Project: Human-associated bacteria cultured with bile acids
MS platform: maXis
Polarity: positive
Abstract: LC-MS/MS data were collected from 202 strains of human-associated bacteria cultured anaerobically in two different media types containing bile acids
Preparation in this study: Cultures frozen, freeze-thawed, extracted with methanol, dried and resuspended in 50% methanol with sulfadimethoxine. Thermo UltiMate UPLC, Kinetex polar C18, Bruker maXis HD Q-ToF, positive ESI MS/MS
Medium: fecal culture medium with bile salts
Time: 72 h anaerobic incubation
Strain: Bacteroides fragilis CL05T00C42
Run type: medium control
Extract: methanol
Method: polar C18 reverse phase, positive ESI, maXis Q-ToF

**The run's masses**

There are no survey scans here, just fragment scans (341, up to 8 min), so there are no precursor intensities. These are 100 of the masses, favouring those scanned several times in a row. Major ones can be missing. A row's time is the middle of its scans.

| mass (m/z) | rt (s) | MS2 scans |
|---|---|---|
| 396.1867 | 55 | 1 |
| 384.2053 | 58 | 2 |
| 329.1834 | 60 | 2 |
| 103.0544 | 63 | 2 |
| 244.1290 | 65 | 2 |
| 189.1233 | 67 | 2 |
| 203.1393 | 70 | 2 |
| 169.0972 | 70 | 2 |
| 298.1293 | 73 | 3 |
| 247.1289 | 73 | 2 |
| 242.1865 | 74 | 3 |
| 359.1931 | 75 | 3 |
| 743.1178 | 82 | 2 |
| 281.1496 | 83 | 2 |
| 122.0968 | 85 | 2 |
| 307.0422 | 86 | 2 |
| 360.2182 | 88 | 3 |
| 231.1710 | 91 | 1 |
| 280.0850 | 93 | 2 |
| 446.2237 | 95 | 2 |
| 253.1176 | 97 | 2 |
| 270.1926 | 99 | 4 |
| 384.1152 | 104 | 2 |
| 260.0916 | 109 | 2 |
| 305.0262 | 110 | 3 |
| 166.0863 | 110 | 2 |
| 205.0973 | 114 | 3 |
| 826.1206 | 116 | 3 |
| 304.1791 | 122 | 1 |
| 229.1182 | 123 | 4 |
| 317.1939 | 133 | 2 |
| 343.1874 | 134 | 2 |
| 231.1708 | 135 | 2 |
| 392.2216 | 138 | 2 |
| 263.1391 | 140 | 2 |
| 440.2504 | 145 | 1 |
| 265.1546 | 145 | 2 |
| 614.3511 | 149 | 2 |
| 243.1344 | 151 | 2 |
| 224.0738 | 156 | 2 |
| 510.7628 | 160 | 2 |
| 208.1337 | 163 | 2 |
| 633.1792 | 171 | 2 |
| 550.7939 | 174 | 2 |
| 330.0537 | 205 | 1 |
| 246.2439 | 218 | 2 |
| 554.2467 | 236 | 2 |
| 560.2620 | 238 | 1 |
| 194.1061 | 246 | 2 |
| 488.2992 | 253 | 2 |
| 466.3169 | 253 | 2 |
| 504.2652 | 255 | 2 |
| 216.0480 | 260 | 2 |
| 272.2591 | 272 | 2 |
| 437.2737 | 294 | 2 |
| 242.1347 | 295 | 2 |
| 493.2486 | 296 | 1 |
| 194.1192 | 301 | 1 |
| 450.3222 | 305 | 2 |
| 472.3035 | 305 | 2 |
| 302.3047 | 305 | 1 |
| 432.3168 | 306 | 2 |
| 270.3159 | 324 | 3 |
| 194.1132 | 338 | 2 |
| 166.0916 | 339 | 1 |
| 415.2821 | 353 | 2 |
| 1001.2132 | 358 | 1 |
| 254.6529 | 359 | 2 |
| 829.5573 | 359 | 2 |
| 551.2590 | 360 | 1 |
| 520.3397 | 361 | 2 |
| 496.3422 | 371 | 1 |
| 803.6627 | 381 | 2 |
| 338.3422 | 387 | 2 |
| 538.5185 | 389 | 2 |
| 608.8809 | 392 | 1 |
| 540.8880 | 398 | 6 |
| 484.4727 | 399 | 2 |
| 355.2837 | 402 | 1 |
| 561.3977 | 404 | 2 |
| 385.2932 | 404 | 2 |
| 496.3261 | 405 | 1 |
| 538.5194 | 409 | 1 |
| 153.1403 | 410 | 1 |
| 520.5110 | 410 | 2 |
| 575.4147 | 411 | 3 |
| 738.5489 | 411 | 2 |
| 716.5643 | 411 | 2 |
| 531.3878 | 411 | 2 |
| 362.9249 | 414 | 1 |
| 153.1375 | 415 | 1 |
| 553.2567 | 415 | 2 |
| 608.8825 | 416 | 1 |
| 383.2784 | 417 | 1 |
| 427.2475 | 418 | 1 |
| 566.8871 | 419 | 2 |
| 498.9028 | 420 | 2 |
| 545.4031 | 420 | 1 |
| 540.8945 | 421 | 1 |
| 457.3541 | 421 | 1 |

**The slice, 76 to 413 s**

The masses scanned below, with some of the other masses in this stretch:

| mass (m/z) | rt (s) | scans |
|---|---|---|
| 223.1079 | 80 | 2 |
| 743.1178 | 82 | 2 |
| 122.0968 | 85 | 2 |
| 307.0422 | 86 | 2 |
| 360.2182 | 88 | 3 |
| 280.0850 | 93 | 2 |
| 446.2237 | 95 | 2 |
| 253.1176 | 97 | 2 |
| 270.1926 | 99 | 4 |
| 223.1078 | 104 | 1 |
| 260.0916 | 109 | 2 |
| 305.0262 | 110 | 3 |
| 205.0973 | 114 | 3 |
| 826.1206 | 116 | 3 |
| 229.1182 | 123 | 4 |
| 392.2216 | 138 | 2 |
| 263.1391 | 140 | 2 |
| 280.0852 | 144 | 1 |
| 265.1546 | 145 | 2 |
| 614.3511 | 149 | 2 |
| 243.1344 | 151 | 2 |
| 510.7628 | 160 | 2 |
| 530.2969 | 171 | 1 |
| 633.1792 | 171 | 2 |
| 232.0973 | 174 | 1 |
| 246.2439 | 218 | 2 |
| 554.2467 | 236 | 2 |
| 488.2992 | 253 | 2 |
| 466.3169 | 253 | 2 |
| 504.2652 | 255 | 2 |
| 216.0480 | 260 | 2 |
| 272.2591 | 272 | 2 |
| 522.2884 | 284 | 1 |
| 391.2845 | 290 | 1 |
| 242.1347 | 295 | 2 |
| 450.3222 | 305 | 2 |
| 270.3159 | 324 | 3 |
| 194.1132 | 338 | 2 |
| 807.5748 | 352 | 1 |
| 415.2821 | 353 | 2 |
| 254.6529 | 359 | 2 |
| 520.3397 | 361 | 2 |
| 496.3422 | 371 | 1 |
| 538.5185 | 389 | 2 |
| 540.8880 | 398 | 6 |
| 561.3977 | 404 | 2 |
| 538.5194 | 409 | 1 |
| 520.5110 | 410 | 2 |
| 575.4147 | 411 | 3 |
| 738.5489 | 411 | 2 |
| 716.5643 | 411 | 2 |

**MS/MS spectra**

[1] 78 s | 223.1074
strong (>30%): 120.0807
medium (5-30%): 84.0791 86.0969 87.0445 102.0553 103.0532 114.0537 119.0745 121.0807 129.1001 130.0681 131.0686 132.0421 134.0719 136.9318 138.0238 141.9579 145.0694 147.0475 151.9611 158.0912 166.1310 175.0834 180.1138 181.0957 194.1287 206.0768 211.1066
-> Ion C11H15N2O3+, likely [M+H]+ of C11H14N2O3; structure open. Estimated probability 0.93.
Peaks:
120.0807: C8H10N+
103.0532: C8H7+
102.0553: C4H8NO2+
87.0445: C4H7O2+
86.0969: C5H12N+

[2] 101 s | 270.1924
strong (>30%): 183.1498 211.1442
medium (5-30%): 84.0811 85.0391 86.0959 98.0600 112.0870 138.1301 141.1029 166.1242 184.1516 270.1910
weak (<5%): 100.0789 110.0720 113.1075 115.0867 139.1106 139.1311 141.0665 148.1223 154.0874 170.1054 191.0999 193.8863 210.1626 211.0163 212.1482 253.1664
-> Ion C12H24N5O2+, likely [M+H]+ of C12H23N5O2; structure open. Estimated probability 0.96. Class: Carboxylic acids and derivatives.
Structure candidates for C12H23N5O2 [M+H]+, most likely first:
cyclo(L-Leu-Arg), CC(C)CC1NC(=O)C(CCCNC(=N)N)NC1=O (0.44)
CCC(C)C1NC(=O)C(CCCNC(=N)N)NC1=O (in silico) (0.07)
none of these (0.49)
Peaks:
270.1910: precursor
211.1442: C11H19N2O2+
183.1498: C10H19N2O+
141.1029: C7H13N2O+
112.0870: C5H10N3+
98.0600: C5H8NO+
86.0959: C5H12N+
85.0391: C3H5N2O+
84.0811: C5H10N+

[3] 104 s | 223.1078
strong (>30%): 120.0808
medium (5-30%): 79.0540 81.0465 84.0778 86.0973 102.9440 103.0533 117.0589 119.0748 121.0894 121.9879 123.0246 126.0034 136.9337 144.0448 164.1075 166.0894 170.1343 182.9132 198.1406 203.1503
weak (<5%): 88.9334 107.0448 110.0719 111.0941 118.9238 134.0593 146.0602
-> Ion C11H15N2O3+, likely [M+H]+ of C11H14N2O3; structure open. Estimated probability 0.99. Class: Carboxylic acids and derivatives.
Structure candidates for C11H14N2O3 [M+H]+, most likely first:
Glycyl-phenylalanine, NCC(=O)NC(Cc1ccccc1)C(=O)O (0.38)
2-(methylcarbamoylamino)-3-phenylpropanoic acid, CNC(=O)NC(Cc1ccccc1)C(=O)O (0.04)
none of these (0.58)
Peaks:
164.1075: C10H14NO+
146.0602: C9H8NO+
144.0448: C9H6NO+
134.0593: C8H8NO+
120.0808: C8H10N+
107.0448: C2H7N2O3+
103.0533: C8H7+
86.0973: C5H12N+
79.0540: C6H7+

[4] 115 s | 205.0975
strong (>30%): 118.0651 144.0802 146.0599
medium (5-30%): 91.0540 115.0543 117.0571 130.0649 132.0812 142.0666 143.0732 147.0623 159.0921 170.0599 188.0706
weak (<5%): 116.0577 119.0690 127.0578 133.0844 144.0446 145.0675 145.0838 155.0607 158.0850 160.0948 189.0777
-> Putatively Tryptophan (C11H12N2O2, [M+H]+): [nH]1cc(CC(N)C(=O)O)c2ccccc12.
Peaks:
188.0706: C11H10NO2+
170.0599: C11H8NO+
159.0921: C10H11N2+ tryptophan immonium
146.0599: C9H8NO+
144.0802: C10H10N+
143.0732: C10H9N+•
132.0812: C9H10N+ (*Cc1c[nH]c2ccccc12)
130.0649: C9H8N+ indolylmethyl (quinolinium)
118.0651: C8H8N+ (*c1c[nH]c2ccccc12)
115.0543: C9H7+
91.0540: C7H7+

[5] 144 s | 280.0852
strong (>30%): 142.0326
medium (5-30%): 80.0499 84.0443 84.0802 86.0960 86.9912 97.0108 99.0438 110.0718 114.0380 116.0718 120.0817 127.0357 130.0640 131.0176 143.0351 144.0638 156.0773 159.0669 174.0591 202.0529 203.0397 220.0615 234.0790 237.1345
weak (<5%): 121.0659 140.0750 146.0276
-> Ion C10H18NO6S+, likely [M+H]+ of C10H17NO6S; structure open. Estimated probability 0.97.
Structure candidates for C10H17NO6S [M+H]+, most likely first:
COC(=O)CCC(NC(CS)C(=O)O)C(=O)OC (in silico) (0.21)
O=C(O)CCCC(NC(CCS)C(=O)O)C(=O)O (0.03)
none of these (0.76)
Peaks:
234.0790: C9H16NO4S+
202.0529: C8H12NO3S+
174.0591: C7H12NO2S+
146.0276: C5H8NO2S+
142.0326: C6H8NOS+
120.0817: C8H10N+
114.0380: C5H8NS+
99.0438: C5H7O2+
97.0108: C5H5S+
86.0960: C5H12N+
84.0802: C5H10N+
84.0443: C4H6NO+
80.0499: C5H6N+

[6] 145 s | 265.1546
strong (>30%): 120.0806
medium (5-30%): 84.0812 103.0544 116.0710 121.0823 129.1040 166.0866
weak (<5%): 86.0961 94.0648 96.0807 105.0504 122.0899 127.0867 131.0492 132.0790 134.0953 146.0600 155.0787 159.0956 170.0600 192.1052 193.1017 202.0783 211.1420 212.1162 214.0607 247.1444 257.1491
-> Ion C14H21N2O3+, likely [M+H]+ of C14H20N2O3; structure open. Estimated probability 0.93.
Peaks:
166.0866: C9H12NO2+
131.0492: C9H7O+
120.0806: C8H10N+
116.0710: C5H10NO2+
103.0544: C8H7+
94.0648: C6H8N+
84.0812: C5H10N+

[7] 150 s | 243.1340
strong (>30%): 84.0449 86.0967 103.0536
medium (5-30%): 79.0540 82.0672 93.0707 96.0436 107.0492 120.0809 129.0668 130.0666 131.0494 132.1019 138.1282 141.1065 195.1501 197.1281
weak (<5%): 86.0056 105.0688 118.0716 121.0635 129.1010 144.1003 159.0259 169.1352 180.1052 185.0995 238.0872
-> Ion formula C11H19N2O4+; adduct and structure open. Estimated probability 1.00. Class: Carboxylic acids and derivatives.
Peaks:
197.1281: C10H17N2O2+
138.1282: C9H16N+
132.1019: C6H14NO2+
131.0494: C9H7O+
120.0809: C8H10N+
107.0492: C7H7O+
103.0536: C8H7+
96.0436: C5H6NO+
93.0707: C7H9+
86.0967: C5H12N+
84.0449: C4H6NO+
79.0540: C6H7+

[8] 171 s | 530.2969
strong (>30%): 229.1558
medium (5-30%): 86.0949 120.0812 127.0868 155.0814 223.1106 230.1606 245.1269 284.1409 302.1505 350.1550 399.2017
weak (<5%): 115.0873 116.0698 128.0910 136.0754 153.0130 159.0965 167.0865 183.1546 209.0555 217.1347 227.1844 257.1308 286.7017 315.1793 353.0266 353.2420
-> Ion C27H40N5O6+, likely [M+H]+ of C27H39N5O6; structure open. Estimated probability 0.92.
Structure candidates for C27H39N5O6 [M+H]+, most likely first:
CCC(C)C(NC(=O)C1CCCN1C(=O)C(Cc1ccccc1)NC(=O)C1CCCN1C(=O)CN)C(=O)O (0.45)
CC(C)CC(NC(=O)C1CCCN1C(=O)C(Cc1ccccc1)NC(=O)C1CCCN1C(=O)CN)C(=O)O (0.14)
none of these (0.41)
Peaks:
399.2017: C21H27N4O4+
302.1505: C16H20N3O3+
229.1558: C11H21N2O3+
217.1347: C13H17N2O+
155.0814: C7H11N2O2+
136.0754: C8H10NO+
127.0868: C6H11N2O+
120.0812: C8H10N+
116.0698: C5H10NO2+

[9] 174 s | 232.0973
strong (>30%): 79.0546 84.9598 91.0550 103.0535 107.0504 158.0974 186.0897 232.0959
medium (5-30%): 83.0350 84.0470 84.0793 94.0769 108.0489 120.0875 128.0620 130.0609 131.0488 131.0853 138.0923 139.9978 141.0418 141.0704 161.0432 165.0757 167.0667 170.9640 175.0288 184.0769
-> Ion formula C13H14NO3+; adduct and structure open. Estimated probability 0.97.
Structure candidates for C13H13NO3 [M+H]+, most likely first:
3-(4-hydroxyphenyl)-2-pyrrol-1-ylpropanoic acid, O=C(O)C(Cc1ccc(O)cc1)n1cccc1 (0.16)
none of these (0.84)
Peaks:
232.0959: precursor
158.0974: C11H12N+
141.0704: C11H9+
141.0418: C6H7NO3+•
131.0853: C10H11+
131.0488: C9H7O+
128.0620: C10H8+•
103.0535: C8H7+
91.0550: C7H7+
79.0546: C6H7+

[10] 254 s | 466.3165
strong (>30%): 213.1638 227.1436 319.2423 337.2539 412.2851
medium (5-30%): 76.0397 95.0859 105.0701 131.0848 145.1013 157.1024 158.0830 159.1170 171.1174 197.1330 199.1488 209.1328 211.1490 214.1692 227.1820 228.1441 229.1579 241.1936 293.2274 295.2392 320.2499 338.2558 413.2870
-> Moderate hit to glycocholic acid, CC(CCC(O)=NCC(=O)O)C1CCC2C3C(O)CC4CC(O)CCC4(C)C3CC(O)C12C; C26H43NO6 as [M+H]+. The formula is firmer than the structure.
Peaks:
412.2851: C26H38NO3+
337.2539: C24H33O+
319.2423: C24H31+
241.1936: C18H25+
229.1579: C16H21O+
227.1436: C16H19O+
213.1638: C16H21+
211.1490: C16H19+
209.1328: C16H17+
199.1488: C15H19+
197.1330: C15H17+
171.1174: C13H15+
159.1170: C12H15+
145.1013: C11H13+
131.0848: C10H11+
105.0701: C8H9+
95.0859: C7H11+
76.0397: C2H6NO2+

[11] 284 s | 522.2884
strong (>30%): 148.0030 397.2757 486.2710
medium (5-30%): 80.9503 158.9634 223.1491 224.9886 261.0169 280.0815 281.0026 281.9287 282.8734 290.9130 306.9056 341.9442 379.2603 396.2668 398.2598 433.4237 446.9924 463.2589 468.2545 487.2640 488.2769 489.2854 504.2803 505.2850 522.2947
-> Ion formula C26H45NNaO6S+; adduct and structure open. Estimated probability 0.90.
Structure candidates for C26H45NO6S [M+Na]+, most likely first:
Taurodeoxycholic acid, CC(CCC(=O)NCCS(=O)(=O)O)C1CCC2C3CCC4CC(O)CCC4(C)C3CC(O)C12C (0.14)
Taurochenodeoxycholic acid, CC(CCC(=O)NCCS(=O)(=O)O)C1CCC2C3C(O)CC4CC(O)CCC4(C)C3CCC12C (0.04)
none of these (0.82)
Peaks:
505.2850: C26H44NNaO5S+•
398.2598: C24H39NaOS+•

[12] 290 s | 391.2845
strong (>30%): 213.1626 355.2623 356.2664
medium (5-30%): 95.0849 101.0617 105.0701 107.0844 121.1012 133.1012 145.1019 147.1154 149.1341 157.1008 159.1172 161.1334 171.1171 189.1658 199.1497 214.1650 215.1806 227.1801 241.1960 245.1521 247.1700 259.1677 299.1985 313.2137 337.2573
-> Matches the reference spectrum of cholic acid. Formula C24H40O5, ion [M+H-H2O]+, structure CC(CCC(=O)O)C1CCC2C3C(O)CC4CC(O)CCC4(C)C3CC(O)C12C. The isomer CC(CCC(=O)O)C1CCC2(O)C3C(O)CC4CC(O)CCC4(C)C3CCC12C fits about as well.
Peaks:
355.2623: C24H35O2+
259.1677: C17H23O2+
247.1700: C16H23O2+
245.1521: C16H21O2+
241.1960: C18H25+
227.1801: C17H23+
215.1806: C16H23+
213.1626: C16H21+
171.1171: C13H15+
161.1334: C12H17+
159.1172: C12H15+
157.1008: C12H13+
145.1019: C11H13+
133.1012: C10H13+
121.1012: C9H13+
105.0701: C8H9+
95.0849: C7H11+

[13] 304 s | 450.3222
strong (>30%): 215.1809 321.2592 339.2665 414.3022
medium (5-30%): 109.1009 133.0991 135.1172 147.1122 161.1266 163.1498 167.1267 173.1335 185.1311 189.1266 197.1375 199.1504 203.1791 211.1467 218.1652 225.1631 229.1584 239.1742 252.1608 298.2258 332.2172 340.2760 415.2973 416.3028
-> Tentative: glycodeoxycholic acid (C26H43NO5, [M+H]+), CC(CCC(=O)NCC(=O)O)C1CCC2C3CCC4CC(O)CCC4(C)C3CC(O)C12C, or a close isomer.
Peaks:
414.3022: C26H40NO3+
340.2760: C24H36O+•
339.2665: C24H35O+
321.2592: C24H33+
252.1608: C14H22NO3+
229.1584: C16H21O+
225.1631: C17H21+
203.1791: C15H23+
173.1335: C13H17+
135.1172: C10H15+
109.1009: C8H13+

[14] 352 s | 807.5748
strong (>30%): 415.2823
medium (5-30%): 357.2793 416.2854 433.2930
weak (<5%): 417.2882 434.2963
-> Ion formula C48H80NaO8+; adduct and structure open. Estimated probability 0.97.
Peaks:
357.2793: C24H37O2+

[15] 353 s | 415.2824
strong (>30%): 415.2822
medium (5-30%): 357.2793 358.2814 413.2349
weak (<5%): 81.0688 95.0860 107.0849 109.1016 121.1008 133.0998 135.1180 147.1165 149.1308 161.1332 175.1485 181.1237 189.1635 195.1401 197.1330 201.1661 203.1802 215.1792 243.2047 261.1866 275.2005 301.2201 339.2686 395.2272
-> ChenoDeoxyCholic acid, CC(CCC(=O)O)C1CCC2C3C(O)CC4CC(O)CCC4(C)C3CCC12C or a close isomer (C24H40O4, [M+Na]+). Estimated probability 0.92. Class: Steroids and steroid derivatives.
Peaks:
415.2822: precursor
357.2793: C24H37O2+
339.2686: C24H35O+
275.2005: C18H27O2+
215.1792: C16H23+
203.1802: C15H23+
197.1330: C15H17+
189.1635: C14H21+
175.1485: C13H19+
161.1332: C12H17+
147.1165: C11H15+
121.1008: C9H13+
109.1016: C8H13+
107.0849: C8H11+
95.0860: C7H11+

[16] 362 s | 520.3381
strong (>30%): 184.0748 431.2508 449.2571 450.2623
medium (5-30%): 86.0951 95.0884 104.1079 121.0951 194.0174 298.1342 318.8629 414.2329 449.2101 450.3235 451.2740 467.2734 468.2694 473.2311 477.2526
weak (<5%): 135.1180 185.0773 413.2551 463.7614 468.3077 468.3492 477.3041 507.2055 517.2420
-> lysophosphatidylcholine; LPC 18:2; C26H50NO7P; [M+H]+.
Peaks:
468.3077: C22H47NO7P+
450.2623: C21H41NO7P+
184.0748: C12H10NO+
104.1079: C5H14NO+

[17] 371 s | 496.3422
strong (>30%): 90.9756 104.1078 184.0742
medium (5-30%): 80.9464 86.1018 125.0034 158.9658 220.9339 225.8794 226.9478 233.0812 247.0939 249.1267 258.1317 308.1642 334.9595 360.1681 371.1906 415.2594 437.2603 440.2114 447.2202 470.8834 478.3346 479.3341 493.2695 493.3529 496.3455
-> [M+H]+ of LPC 16:0, C24H50NO7P (rule-based lipid annotation).
Peaks:
496.3455: precursor
415.2594: C22H40O5P+
247.0939: C7H20O7P+
184.0742: C5H15NO4P+
104.1078: C5H14NO+

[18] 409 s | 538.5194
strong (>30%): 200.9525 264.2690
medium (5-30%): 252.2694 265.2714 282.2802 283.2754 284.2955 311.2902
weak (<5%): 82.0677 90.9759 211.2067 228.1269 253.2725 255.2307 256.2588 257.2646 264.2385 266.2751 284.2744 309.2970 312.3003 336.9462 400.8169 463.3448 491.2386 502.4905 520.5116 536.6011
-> Fragments are those of a ceramide. Mass fits Cer 18:1;O2/16:0, C34H67NO3, as [M+H]+. Double-bond positions are not determined.
Peaks:
284.2955: C18H38NO+
282.2802: C18H36NO+
264.2690: C18H34N+
252.2694: C17H34N+

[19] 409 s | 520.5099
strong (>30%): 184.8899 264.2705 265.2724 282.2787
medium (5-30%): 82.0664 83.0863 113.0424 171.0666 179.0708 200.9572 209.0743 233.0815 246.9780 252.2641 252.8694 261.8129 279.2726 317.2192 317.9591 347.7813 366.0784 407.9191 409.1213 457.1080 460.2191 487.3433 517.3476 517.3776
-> Appears at about the same time as scan 18, and together they fit one molecule, C34H67NO3, as [M+H]+ there and [M+H-H2O]+ here. Lipid: Cer 18:1;O2/16:0 (C34H67NO3, [M+H-H2O]+). Double-bond positions are not determined.
Peaks:
282.2787: C18H36NO+
83.0863: C6H11+

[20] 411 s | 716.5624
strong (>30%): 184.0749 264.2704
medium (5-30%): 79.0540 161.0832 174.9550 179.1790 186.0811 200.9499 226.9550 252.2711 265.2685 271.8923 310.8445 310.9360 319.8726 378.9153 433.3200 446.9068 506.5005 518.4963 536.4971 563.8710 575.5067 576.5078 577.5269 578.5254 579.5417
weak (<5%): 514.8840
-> Level 3: PC O-32:2 | C40H78NO7P | [M+H]+.
Peaks:
578.5254: C33H73NO4P+
575.5067: C37H67O4+
184.0749: C12H10NO+
179.1790: C13H23+
79.0540: C6H7+

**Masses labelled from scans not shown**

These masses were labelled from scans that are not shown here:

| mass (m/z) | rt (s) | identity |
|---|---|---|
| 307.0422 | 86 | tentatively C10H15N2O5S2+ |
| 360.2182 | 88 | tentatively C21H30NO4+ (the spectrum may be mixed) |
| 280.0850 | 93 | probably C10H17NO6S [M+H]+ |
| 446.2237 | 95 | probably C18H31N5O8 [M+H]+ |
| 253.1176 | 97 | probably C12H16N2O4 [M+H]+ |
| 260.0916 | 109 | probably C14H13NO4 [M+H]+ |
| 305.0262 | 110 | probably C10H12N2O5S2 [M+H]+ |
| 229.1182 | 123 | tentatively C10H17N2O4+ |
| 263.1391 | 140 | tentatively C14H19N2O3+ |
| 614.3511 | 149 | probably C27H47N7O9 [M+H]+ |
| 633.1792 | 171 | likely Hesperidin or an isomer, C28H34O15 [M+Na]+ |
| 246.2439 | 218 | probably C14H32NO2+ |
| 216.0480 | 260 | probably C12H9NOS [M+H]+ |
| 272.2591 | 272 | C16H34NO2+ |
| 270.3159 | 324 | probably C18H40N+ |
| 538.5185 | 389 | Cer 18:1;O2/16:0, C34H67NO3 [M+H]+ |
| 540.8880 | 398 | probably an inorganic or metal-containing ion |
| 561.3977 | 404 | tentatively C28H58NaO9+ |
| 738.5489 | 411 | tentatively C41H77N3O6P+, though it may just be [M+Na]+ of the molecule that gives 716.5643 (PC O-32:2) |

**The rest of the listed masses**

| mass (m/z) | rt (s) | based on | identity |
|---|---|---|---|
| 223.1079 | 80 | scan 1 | probably C11H14N2O3 [M+H]+ |
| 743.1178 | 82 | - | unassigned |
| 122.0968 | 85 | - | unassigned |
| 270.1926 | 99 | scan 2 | probably C12H23N5O2 [M+H]+ |
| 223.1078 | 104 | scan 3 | probably C11H14N2O3 [M+H]+ |
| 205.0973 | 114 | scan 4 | putatively Tryptophan, C11H12N2O2 [M+H]+ |
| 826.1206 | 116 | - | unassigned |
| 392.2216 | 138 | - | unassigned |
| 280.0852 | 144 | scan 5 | probably C10H17NO6S [M+H]+ |
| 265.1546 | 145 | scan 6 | probably C14H20N2O3 [M+H]+ |
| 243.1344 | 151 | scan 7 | C11H19N2O4+ |
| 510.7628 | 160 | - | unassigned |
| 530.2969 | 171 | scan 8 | probably C27H39N5O6 [M+H]+ |
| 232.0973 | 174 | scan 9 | C13H14NO3+ |
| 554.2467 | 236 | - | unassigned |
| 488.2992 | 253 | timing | probably [M+Na]+ of the molecule that gives 466.3169 (tentatively glycocholic acid or an isomer) |
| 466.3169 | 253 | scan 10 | tentatively glycocholic acid or an isomer, C26H43NO6 [M+H]+ |
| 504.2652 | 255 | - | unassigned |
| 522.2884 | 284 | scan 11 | C26H45NNaO6S+ |
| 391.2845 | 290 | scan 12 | putatively cholic acid or an isomer, C24H40O5 [M+H-H2O]+ |
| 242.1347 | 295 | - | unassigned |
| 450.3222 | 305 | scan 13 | tentatively glycodeoxycholic acid or an isomer, C26H43NO5 [M+H]+ |
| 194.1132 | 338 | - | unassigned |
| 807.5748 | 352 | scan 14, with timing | probably [2M+Na]+ of the molecule that gives 415.2821 (ChenoDeoxyCholic acid or an isomer) |
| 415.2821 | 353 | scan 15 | ChenoDeoxyCholic acid or an isomer, C24H40O4 [M+Na]+ |
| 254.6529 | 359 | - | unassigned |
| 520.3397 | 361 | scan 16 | LPC 18:2, C26H50NO7P [M+H]+ |
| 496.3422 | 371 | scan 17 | LPC 16:0, C24H50NO7P [M+H]+ |
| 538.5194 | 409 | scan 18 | Cer 18:1;O2/16:0, C34H67NO3 [M+H]+ |
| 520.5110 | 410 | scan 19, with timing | probably [M+H-H2O]+ of the molecule that gives 538.5194 (Cer 18:1;O2/16:0) |
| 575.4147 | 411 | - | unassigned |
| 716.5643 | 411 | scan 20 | PC O-32:2, C40H78NO7P [M+H]+ |

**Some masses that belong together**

- At 253 s, 2 masses probably come from one molecule, tentatively glycocholic acid or an isomer (C26H43NO6): 466.3169 [M+H]+ and 488.2992 [M+Na]+.
- At 353 s, 2 masses probably come from one molecule, ChenoDeoxyCholic acid or an isomer (C24H40O4): 415.2821 [M+Na]+ and 807.5748 [2M+Na]+.
- At 409 s, 2 masses probably come from one molecule, Cer 18:1;O2/16:0 (C34H67NO3): 538.5194 [M+H]+ and 520.5110 [M+H-H2O]+.